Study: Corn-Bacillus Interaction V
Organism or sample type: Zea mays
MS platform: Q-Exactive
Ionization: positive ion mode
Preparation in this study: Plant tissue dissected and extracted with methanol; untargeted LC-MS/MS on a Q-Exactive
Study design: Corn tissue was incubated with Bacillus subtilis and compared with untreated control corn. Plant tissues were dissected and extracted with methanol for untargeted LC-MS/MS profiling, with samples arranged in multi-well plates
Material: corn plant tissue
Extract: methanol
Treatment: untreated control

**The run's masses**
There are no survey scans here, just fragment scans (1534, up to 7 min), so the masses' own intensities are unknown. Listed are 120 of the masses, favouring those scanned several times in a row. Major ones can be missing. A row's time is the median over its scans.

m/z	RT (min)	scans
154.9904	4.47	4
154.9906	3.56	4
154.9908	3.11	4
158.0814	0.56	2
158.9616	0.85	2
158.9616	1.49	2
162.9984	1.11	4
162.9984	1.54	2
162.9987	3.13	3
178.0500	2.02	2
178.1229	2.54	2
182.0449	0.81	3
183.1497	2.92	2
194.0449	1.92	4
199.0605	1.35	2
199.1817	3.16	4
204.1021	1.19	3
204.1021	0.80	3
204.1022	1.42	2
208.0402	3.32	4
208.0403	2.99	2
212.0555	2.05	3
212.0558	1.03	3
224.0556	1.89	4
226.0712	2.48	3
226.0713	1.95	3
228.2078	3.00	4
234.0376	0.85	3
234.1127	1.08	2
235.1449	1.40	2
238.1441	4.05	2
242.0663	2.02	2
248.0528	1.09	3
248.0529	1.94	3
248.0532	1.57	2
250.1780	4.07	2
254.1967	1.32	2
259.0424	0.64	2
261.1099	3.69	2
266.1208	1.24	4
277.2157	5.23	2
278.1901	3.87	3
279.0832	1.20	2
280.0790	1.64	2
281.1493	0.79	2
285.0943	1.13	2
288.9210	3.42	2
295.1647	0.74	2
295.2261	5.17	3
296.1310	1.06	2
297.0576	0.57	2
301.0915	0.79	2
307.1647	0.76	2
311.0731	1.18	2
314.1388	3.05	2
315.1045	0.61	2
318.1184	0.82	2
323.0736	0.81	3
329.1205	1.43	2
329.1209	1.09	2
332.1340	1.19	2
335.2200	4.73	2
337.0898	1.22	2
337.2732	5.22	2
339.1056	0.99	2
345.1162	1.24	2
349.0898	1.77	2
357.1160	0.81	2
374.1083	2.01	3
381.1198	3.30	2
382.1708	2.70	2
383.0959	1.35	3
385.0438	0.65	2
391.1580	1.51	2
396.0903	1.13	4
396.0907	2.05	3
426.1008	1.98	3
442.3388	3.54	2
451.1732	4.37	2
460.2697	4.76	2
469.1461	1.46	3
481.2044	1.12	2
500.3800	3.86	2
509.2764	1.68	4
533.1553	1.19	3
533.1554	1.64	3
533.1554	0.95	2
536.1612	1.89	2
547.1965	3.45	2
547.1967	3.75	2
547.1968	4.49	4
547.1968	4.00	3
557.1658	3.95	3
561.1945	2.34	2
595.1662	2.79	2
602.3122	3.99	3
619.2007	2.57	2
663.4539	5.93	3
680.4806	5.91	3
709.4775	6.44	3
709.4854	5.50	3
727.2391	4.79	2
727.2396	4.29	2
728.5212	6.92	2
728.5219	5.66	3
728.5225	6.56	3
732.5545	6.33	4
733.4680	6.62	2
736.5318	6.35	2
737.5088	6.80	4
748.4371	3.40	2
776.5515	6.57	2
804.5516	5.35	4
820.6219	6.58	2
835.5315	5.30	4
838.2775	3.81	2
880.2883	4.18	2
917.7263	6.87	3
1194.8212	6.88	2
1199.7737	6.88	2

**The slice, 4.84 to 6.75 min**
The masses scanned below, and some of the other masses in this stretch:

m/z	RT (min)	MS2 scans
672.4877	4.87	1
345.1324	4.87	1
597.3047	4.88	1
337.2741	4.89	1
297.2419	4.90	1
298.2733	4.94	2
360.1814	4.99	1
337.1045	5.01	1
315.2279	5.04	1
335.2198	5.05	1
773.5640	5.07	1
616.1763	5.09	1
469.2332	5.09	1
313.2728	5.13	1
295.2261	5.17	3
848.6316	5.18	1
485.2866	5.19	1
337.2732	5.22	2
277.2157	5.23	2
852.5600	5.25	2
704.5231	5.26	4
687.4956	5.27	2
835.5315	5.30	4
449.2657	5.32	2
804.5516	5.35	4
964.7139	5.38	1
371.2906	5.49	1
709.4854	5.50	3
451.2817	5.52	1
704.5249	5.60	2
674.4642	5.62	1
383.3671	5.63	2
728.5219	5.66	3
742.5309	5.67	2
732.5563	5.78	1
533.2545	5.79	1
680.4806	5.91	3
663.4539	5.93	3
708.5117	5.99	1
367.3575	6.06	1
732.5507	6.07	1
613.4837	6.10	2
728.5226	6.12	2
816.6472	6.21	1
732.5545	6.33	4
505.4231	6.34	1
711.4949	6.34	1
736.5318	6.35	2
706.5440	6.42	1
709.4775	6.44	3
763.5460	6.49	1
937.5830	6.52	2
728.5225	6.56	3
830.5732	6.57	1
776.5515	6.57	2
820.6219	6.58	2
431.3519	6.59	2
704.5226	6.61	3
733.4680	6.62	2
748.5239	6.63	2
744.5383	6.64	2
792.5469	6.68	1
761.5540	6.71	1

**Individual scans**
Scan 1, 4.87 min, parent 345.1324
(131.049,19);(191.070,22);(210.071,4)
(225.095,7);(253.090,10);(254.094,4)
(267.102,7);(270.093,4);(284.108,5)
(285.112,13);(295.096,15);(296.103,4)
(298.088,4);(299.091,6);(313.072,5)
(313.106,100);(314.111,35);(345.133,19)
Composition C19H21O6+; not identified further. This scan alone may not settle the call.
Peak formulas, by exact mass:
m/z 345.133 C19H21O6+ (precursor)
m/z 313.106 C18H17O5+
m/z 299.091 C17H15O5+
m/z 295.096 C18H15O4+
m/z 285.112 C17H17O4+
m/z 267.102 C17H15O3+
m/z 191.070 C11H11O3+
m/z 131.049 C9H7O+

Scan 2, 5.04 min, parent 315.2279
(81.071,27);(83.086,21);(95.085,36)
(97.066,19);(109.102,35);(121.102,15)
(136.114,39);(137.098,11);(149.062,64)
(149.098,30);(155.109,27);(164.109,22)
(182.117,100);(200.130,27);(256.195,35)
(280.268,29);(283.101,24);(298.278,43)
Composition C16H31N2O4+; not identified further.

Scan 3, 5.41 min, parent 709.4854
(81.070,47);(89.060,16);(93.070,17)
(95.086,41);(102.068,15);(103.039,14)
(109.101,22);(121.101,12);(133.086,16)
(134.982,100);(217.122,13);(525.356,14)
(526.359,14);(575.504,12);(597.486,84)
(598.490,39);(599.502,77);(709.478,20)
Ion formula probably C40H70O8P+. This scan alone may not settle the call.
Peak formulas, by exact mass:
m/z 709.478 C40H70O8P+ (precursor)
m/z 599.502 C39H67O4+
m/z 597.486 C39H65O4+
m/z 575.504 C37H67O4+
m/z 525.356 C26H54O8P+
m/z 217.122 C14H17O2+
m/z 121.101 C9H13+
m/z 109.101 C8H13+
m/z 103.039 C4H7O3+
m/z 95.086 C7H11+
m/z 93.070 C7H9+
m/z 81.070 C6H9+

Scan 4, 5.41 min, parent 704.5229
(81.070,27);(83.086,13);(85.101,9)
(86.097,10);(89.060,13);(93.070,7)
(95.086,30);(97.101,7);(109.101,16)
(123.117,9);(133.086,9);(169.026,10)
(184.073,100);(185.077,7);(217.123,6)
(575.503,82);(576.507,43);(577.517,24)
Composition C38H75NO8P+; not identified further. Likely class: Glycerophospholipids. This scan alone may not settle the call.
Peak formulas, by exact mass:
m/z 577.517 C37H69O4+
m/z 575.503 C37H67O4+
m/z 217.123 C14H17O2+
m/z 184.073 C5H15NO4P+
m/z 169.026 C4H10O5P+
m/z 123.117 C9H15+
m/z 109.101 C8H13+
m/z 97.101 C7H13+
m/z 95.086 C7H11+
m/z 93.070 C7H9+
m/z 85.101 C6H13+
m/z 83.086 C6H11+
m/z 81.070 C6H9+

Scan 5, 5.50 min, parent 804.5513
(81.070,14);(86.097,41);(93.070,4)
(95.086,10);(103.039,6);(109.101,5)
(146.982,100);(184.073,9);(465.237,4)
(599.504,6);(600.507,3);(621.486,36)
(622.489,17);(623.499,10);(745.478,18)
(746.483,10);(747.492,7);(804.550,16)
Tentatively the lipid PC 36:4 (C44H80NO8P, [M+Na]+).
Peak formulas, by exact mass:
m/z 804.550 C44H80NNaO8P+ (precursor)
m/z 747.492 C41H73NaO8P+
m/z 745.478 C41H71NaO8P+
m/z 146.982 C2H5NaO4P+
m/z 109.101 C8H13+
m/z 103.039 C4H7O3+
m/z 95.086 C7H11+
m/z 93.070 C7H9+
m/z 86.097 C5H12N+
m/z 81.070 C6H9+

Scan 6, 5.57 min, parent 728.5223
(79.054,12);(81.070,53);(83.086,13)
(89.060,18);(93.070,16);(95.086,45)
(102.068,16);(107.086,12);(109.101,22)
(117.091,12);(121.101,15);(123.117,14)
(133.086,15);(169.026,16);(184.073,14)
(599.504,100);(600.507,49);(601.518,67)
Ion formula probably C40H75NO8P+.
Peak formulas, by exact mass:
m/z 601.518 C39H69O4+
m/z 599.504 C39H67O4+
m/z 184.073 C5H15NO4P+
m/z 169.026 C4H10O5P+
m/z 123.117 C9H15+
m/z 121.101 C9H13+
m/z 117.091 C6H13O2+
m/z 109.101 C8H13+
m/z 107.086 C8H11+
m/z 95.086 C7H11+
m/z 93.070 C7H9+
m/z 83.086 C6H11+
m/z 81.070 C6H9+
m/z 79.054 C6H7+
Possible structures for C40H71O8P [M+NH4]+ (probability):
CCCCCC=CCC=CCCCCCCCC(=O)OCC(COP(=O)(O)OC)OC(=O)CCCCCCCC=CCC=CCCCCC 0.13
not listed 0.87

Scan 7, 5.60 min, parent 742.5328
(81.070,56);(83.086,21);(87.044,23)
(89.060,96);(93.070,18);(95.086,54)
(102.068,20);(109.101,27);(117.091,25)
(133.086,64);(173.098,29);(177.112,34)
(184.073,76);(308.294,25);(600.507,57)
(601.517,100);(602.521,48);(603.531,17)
Ion formula probably C41H75NO8P+. The selected precursor is its M+2 isotope peak.

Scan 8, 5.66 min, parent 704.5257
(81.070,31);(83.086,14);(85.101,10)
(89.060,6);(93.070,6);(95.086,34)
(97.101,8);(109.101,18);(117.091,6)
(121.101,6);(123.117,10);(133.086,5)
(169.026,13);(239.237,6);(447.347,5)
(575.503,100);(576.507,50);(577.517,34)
Likely formula C38H71O8P ([M+NH4]+, ion C38H75NO8P+). Likely class: Glycerophospholipids.
Peak formulas, by exact mass:
m/z 577.517 C37H69O4+
m/z 575.503 C37H67O4+
m/z 239.237 C16H31O+
m/z 169.026 C4H10O5P+
m/z 123.117 C9H15+
m/z 121.101 C9H13+
m/z 117.091 C6H13O2+
m/z 109.101 C8H13+
m/z 97.101 C7H13+
m/z 95.086 C7H11+
m/z 93.070 C7H9+
m/z 85.101 C6H13+
m/z 83.086 C6H11+
m/z 81.070 C6H9+

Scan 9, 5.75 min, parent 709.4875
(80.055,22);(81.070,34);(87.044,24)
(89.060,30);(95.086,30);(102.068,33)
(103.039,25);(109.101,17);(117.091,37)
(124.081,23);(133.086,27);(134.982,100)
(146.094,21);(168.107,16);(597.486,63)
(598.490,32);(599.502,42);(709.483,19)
Fragments with one fitting formula: 109.101 C8H13+, 103.039 C4H7O3+, 95.086 C7H11+, 89.060 C4H9O2+, 87.044 C4H7O2+, 81.070 C6H9+. Possible markers: 89.060 (polyethylene glycol unit). Formula: undetermined. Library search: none.

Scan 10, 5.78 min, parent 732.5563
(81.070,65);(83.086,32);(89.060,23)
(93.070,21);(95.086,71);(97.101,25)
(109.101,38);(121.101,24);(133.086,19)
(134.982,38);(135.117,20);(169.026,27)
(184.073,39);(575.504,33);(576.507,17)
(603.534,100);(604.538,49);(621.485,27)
Likely formula C40H78NO8P ([M+H]+, ion C40H79NO8P+).
Peak formulas, by exact mass:
m/z 621.485 C34H70O7P+
m/z 603.534 C39H71O4+
m/z 575.504 C37H67O4+
m/z 184.073 C5H15NO4P+
m/z 169.026 C4H10O5P+
m/z 135.117 C10H15+
m/z 121.101 C9H13+
m/z 109.101 C8H13+
m/z 97.101 C7H13+
m/z 95.086 C7H11+
m/z 93.070 C7H9+
m/z 83.086 C6H11+
m/z 81.070 C6H9+
Possible structures for C40H75O8P [M+NH4]+ (probability):
CCCCCC=CCC=CCCCCCCCC(=O)OC(COC(=O)CCCCCCCCCCCCCCC)COP(=O)(O)OCCC 0.10
CCCCCC=CCC=CCCCCCCCCCC(=O)OC(COC(=O)CCCCCCCCCCCCCCC)COP(=O)(O)OC 0.04
CCCCCCCCC=CCCCCCCCC(=O)OCC(COP(=O)(O)OC)OC(=O)CCCCCCCC=CCCCCCCCC 0.04
not listed 0.82

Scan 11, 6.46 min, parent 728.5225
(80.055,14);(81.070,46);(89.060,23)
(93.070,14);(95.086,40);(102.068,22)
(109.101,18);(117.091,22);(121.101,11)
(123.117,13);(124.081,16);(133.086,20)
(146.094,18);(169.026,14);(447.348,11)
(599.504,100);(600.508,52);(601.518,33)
Ion formula probably C40H75NO8P+.
Peak formulas, by exact mass:
m/z 601.518 C39H69O4+
m/z 599.504 C39H67O4+
m/z 447.348 C28H47O4+
m/z 169.026 C4H10O5P+
m/z 123.117 C9H15+
m/z 121.101 C9H13+
m/z 117.091 C6H13O2+
m/z 109.101 C8H13+
m/z 95.086 C7H11+
m/z 93.070 C7H9+
m/z 81.070 C6H9+
Possible structures for C40H71O8P [M+NH4]+ (probability):
CCCCCC=CCC=CCCCCCCCC(=O)OCC(COP(=O)(O)OC)OC(=O)CCCCCCCC=CCC=CCCCCC 0.13
not listed 0.87

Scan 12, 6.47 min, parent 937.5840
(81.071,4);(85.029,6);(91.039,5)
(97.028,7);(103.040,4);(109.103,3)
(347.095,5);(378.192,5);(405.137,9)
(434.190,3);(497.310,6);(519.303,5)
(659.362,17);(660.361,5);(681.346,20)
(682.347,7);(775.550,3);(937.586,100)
Fragments with one fitting formula: 91.039 C3H7O3+, 85.029 C4H5O2+. Formula: undetermined. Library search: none.

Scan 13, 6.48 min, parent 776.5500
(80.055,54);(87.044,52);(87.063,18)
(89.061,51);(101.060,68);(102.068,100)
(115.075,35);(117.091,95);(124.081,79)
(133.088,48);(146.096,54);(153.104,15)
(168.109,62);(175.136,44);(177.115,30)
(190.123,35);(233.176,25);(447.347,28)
Fragments with one fitting formula: 146.096 C10H12N+, 117.091 C6H13O2+, 101.060 C5H9O2+, 87.044 C4H7O2+. Formula: undetermined. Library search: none.

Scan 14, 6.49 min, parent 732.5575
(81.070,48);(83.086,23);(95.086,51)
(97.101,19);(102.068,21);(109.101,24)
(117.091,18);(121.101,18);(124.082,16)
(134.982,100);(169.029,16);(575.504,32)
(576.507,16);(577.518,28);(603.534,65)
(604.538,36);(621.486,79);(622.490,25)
Ion formula probably C40H79NO8P+.
Peak formulas, by exact mass:
m/z 621.486 C34H70O7P+
m/z 603.534 C39H71O4+
m/z 577.518 C37H69O4+
m/z 575.504 C37H67O4+
m/z 121.101 C9H13+
m/z 117.091 C6H13O2+
m/z 109.101 C8H13+
m/z 97.101 C7H13+
m/z 95.086 C7H11+
m/z 83.086 C6H11+
m/z 81.070 C6H9+

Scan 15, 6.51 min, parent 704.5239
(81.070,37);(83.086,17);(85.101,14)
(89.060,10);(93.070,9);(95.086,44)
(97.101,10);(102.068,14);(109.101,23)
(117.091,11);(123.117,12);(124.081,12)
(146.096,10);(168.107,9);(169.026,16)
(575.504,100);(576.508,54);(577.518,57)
Likely formula C38H71O8P ([M+NH4]+, ion C38H75NO8P+). Likely class: Glycerophospholipids.
Peak formulas, by exact mass:
m/z 577.518 C37H69O4+
m/z 575.504 C37H67O4+
m/z 169.026 C4H10O5P+
m/z 123.117 C9H15+
m/z 117.091 C6H13O2+
m/z 109.101 C8H13+
m/z 97.101 C7H13+
m/z 95.086 C7H11+
m/z 93.070 C7H9+
m/z 85.101 C6H13+
m/z 83.086 C6H11+
m/z 81.070 C6H9+

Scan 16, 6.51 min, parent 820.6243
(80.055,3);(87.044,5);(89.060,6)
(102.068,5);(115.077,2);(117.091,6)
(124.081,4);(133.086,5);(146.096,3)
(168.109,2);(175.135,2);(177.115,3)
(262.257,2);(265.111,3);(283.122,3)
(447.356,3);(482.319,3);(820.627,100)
Ion formula probably C48H87NO7P+. This scan alone may not settle the call.
Peak formulas, by exact mass:
m/z 820.627 C48H87NO7P+ (precursor)
m/z 283.122 C17H17NO3+•
m/z 265.111 C17H15NO2+•
m/z 175.135 C12H17N+•
m/z 146.096 C10H12N+
m/z 117.091 C6H13O2+
m/z 87.044 C4H7O2+

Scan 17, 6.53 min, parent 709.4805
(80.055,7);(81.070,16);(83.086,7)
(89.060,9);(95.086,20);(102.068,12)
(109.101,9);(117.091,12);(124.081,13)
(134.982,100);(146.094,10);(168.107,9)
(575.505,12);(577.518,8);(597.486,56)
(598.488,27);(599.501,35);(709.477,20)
Likely formula C38H71O8P ([M+Na]+, ion C38H71NaO8P+). Likely class: Glycerophospholipids.
Peak formulas, by exact mass:
m/z 709.477 C38H71NaO8P+ (precursor)
m/z 599.501 C37H68NaO4+
m/z 575.505 C37H67O4+
m/z 134.982 CH5NaO4P+
m/z 117.091 C6H13O2+
m/z 109.101 C8H13+
m/z 95.086 C7H11+
m/z 83.086 C6H11+
m/z 81.070 C6H9+
Possible structures for C38H71O8P [M+Na]+ (probability):
CCCCCC=CCC=CCCCCCCCC(=O)OC(COC(=O)CCCCCCCCCCCCCCC)COP(=O)(O)OC 0.21
CCCC=CCC=CCCCCCCCC(=O)OC(COC(=O)CCCCCCCCCCCCCCCCC)COP(=O)(O)OC 0.04
CCCCCC=CCC=CCCCCCCCCCC(=O)OC(COC(=O)CCCCCCCCCCCCC)COP(=O)(O)OC 0.03
CCCCCCC=CCC=CCCCCCCCC(=O)OC(COC(=O)CCCCCCCCCCCCCC)COP(=O)(O)OC 0.03
not listed 0.69

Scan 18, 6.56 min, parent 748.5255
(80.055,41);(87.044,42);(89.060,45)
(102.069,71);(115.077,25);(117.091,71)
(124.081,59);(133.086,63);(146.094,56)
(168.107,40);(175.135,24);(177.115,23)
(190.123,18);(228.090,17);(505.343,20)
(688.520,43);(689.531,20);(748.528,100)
Fragments with one fitting formula: 89.060 C4H9O2+, 87.044 C4H7O2+. Possible markers: 89.060 (polyethylene glycol unit). Formula: undetermined. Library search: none.

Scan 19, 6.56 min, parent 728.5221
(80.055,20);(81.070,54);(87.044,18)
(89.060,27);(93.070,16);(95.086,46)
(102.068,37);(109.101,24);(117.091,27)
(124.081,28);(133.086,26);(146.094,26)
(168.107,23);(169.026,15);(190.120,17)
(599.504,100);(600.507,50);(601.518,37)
Ion formula probably C40H75NO8P+.
Peak formulas, by exact mass:
m/z 601.518 C39H69O4+
m/z 599.504 C39H67O4+
m/z 169.026 C4H10O5P+
m/z 117.091 C6H13O2+
m/z 109.101 C8H13+
m/z 95.086 C7H11+
m/z 93.070 C7H9+
m/z 87.044 C4H7O2+
m/z 81.070 C6H9+
Possible structures for C40H71O8P [M+NH4]+ (probability):
CCCCCC=CCC=CCCCCCCCC(=O)OCC(COP(=O)(O)OC)OC(=O)CCCCCCCC=CCC=CCCCCC 0.13
not listed 0.87

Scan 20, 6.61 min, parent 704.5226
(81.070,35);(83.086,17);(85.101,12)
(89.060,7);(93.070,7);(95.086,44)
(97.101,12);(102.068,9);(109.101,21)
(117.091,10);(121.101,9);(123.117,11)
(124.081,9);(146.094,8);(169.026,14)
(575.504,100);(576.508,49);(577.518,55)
Likely formula C38H71O8P ([M+NH4]+, ion C38H75NO8P+). Likely class: Glycerophospholipids.
Peak formulas, by exact mass:
m/z 577.518 C37H69O4+
m/z 575.504 C37H67O4+
m/z 169.026 C4H10O5P+
m/z 123.117 C9H15+
m/z 121.101 C9H13+
m/z 117.091 C6H13O2+
m/z 109.101 C8H13+
m/z 97.101 C7H13+
m/z 95.086 C7H11+
m/z 93.070 C7H9+
m/z 85.101 C6H13+
m/z 83.086 C6H11+
m/z 81.070 C6H9+

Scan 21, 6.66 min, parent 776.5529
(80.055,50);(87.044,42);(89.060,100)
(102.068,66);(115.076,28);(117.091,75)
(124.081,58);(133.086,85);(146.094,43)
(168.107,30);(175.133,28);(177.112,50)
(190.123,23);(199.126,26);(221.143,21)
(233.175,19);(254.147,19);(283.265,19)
Fragments with one fitting formula: 115.076 C6H11O2+, 89.060 C4H9O2+, 87.044 C4H7O2+. Possible markers: 89.060 (polyethylene glycol unit). Formula: undetermined. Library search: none.

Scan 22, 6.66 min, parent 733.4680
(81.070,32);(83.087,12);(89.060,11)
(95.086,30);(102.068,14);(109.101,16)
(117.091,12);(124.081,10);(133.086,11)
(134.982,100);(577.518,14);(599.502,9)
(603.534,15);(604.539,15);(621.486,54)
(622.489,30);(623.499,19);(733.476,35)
Fragments with one fitting formula: 133.086 C6H13O3+, 117.091 C6H13O2+, 109.101 C8H13+, 95.086 C7H11+, 89.060 C4H9O2+, 81.070 C6H9+. Formula: undetermined. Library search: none.

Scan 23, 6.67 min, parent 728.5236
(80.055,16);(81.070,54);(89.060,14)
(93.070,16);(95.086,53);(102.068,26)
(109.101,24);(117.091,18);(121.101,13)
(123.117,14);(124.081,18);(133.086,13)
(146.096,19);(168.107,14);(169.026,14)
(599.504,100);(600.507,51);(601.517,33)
Ion formula probably C40H75NO8P+.
Peak formulas, by exact mass:
m/z 601.517 C39H69O4+
m/z 599.504 C39H67O4+
m/z 169.026 C4H10O5P+
m/z 146.096 C10H12N+
m/z 123.117 C9H15+
m/z 121.101 C9H13+
m/z 117.091 C6H13O2+
m/z 109.101 C8H13+
m/z 95.086 C7H11+
m/z 93.070 C7H9+
m/z 81.070 C6H9+
Possible structures for C40H71O8P [M+NH4]+ (probability):
CCCCCC=CCC=CCCCCCCCC(=O)OCC(COP(=O)(O)OC)OC(=O)CCCCCCCC=CCC=CCCCCC 0.13
not listed 0.87

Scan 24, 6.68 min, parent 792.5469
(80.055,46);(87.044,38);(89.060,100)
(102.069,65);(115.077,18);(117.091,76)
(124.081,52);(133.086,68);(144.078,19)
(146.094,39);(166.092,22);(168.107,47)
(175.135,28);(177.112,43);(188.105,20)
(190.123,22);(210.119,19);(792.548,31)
Fragments with one fitting formula: 89.060 C4H9O2+, 87.044 C4H7O2+. Possible markers: 89.060 (polyethylene glycol unit). Formula: undetermined. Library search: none.

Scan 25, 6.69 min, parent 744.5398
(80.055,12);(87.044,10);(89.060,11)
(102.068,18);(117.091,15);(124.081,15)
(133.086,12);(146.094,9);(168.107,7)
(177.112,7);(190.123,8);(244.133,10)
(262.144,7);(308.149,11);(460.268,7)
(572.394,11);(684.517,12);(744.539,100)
Losses from the precursor: C2H4O2 to 684.517. Fragments with one fitting formula: 133.086 C6H13O3+, 117.091 C6H13O2+, 89.060 C4H9O2+, 87.044 C4H7O2+. Possible markers: 133.086 (polyethylene glycol unit), 89.060 (polyethylene glycol unit). Formula: undetermined. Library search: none.

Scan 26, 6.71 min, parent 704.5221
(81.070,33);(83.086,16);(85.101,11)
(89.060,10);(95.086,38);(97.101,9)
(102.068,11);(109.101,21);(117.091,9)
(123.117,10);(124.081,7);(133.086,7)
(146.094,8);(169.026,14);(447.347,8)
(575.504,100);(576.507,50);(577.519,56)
Likely formula C38H71O8P ([M+NH4]+, ion C38H75NO8P+). Likely class: Glycerophospholipids.
Peak formulas, by exact mass:
m/z 577.519 C37H69O4+
m/z 575.504 C37H67O4+
m/z 169.026 C4H10O5P+
m/z 123.117 C9H15+
m/z 117.091 C6H13O2+
m/z 109.101 C8H13+
m/z 97.101 C7H13+
m/z 95.086 C7H11+
m/z 85.101 C6H13+
m/z 83.086 C6H11+
m/z 81.070 C6H9+

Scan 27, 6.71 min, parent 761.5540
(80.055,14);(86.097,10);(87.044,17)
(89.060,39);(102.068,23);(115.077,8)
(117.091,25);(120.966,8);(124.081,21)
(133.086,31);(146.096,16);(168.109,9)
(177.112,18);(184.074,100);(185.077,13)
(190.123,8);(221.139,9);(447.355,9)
Fragments with one fitting formula: 146.096 C10H12N+, 117.091 C6H13O2+, 89.060 C4H9O2+, 87.044 C4H7O2+, 86.097 C5H12N+. Possible markers: 89.060 (polyethylene glycol unit). Formula: undetermined. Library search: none.

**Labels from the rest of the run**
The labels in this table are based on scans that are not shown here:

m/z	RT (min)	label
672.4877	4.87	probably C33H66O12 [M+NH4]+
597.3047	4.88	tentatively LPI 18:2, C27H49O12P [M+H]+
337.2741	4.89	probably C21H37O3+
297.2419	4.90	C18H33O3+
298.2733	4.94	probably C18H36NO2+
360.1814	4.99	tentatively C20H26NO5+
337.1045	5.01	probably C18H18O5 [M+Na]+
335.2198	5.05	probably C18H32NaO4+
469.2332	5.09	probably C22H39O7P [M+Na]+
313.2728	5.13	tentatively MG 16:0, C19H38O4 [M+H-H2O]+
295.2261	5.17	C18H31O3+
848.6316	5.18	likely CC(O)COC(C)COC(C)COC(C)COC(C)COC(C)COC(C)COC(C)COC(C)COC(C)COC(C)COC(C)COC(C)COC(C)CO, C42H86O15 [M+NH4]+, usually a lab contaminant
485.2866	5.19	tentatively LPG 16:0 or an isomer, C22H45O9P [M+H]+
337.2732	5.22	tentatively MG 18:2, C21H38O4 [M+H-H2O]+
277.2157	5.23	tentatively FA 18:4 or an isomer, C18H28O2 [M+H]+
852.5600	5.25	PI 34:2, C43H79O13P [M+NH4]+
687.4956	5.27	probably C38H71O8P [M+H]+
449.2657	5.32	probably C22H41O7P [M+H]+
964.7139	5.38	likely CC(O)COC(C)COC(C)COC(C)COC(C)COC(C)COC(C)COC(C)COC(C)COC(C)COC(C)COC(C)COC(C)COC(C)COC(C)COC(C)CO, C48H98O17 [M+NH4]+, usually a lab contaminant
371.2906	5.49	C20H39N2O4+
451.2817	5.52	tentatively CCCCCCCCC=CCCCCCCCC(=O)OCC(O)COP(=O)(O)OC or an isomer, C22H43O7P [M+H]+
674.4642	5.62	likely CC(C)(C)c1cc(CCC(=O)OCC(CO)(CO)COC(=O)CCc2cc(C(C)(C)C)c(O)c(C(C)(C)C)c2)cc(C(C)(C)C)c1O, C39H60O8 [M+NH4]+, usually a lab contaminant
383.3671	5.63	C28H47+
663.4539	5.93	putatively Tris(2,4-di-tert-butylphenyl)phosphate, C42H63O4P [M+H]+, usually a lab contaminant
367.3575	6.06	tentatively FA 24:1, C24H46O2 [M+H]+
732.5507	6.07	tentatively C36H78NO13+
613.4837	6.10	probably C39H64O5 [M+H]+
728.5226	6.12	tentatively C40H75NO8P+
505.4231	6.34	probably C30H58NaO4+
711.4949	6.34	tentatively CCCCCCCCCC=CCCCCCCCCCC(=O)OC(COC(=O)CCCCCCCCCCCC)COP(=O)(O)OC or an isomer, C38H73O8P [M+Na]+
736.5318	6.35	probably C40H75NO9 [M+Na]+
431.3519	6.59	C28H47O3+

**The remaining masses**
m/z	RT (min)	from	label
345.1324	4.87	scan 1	probably C19H21O6+
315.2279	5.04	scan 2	probably C16H31N2O4+
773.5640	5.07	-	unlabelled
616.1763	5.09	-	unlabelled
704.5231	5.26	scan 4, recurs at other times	probably C38H75NO8P+ (perhaps background, or a peak's tail)
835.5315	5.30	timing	probably [M+H]+ of the molecule that gives 852.5600 (PI 34:2)
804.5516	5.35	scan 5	tentatively PC 36:4, C44H80NO8P [M+Na]+
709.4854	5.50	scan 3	tentatively C40H70O8P+
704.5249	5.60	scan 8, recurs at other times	probably C38H71O8P [M+NH4]+ (perhaps background, or a peak's tail)
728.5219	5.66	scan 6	tentatively C40H75NO8P+
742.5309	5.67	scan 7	perhaps an isotope peak of C41H75NO8P+
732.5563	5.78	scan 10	probably C40H78NO8P [M+H]+
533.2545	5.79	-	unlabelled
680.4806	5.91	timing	probably [M+NH4]+ of the molecule that gives 663.4539 (putatively Tris(2,4-di-tert-butylphenyl)phosphate), usually a lab contaminant
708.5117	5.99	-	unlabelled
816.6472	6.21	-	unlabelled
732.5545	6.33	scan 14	tentatively C40H79NO8P+
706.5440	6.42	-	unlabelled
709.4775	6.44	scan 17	probably C38H71O8P [M+Na]+
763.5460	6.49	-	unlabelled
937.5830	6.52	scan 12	unlabelled
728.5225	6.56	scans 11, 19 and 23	tentatively C40H75NO8P+
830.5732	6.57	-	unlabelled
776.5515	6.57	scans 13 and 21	unlabelled
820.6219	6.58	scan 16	tentatively C48H87NO7P+
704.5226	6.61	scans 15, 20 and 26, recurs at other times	probably C38H71O8P [M+NH4]+ (perhaps background, or a peak's tail)
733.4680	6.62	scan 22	unlabelled
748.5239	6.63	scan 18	unlabelled
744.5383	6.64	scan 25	unlabelled
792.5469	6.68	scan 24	unlabelled
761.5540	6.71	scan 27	unlabelled

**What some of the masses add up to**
- At 5.25 min, 2 masses probably come from one molecule, PI 34:2 (C43H79O13P): 852.5600 [M+NH4]+ and 835.5315 [M+H]+.
- At 5.93 min, 2 masses probably come from one molecule, putatively Tris(2,4-di-tert-butylphenyl)phosphate (C42H63O4P), usually a lab contaminant: 663.4539 [M+H]+ and 680.4806 [M+NH4]+.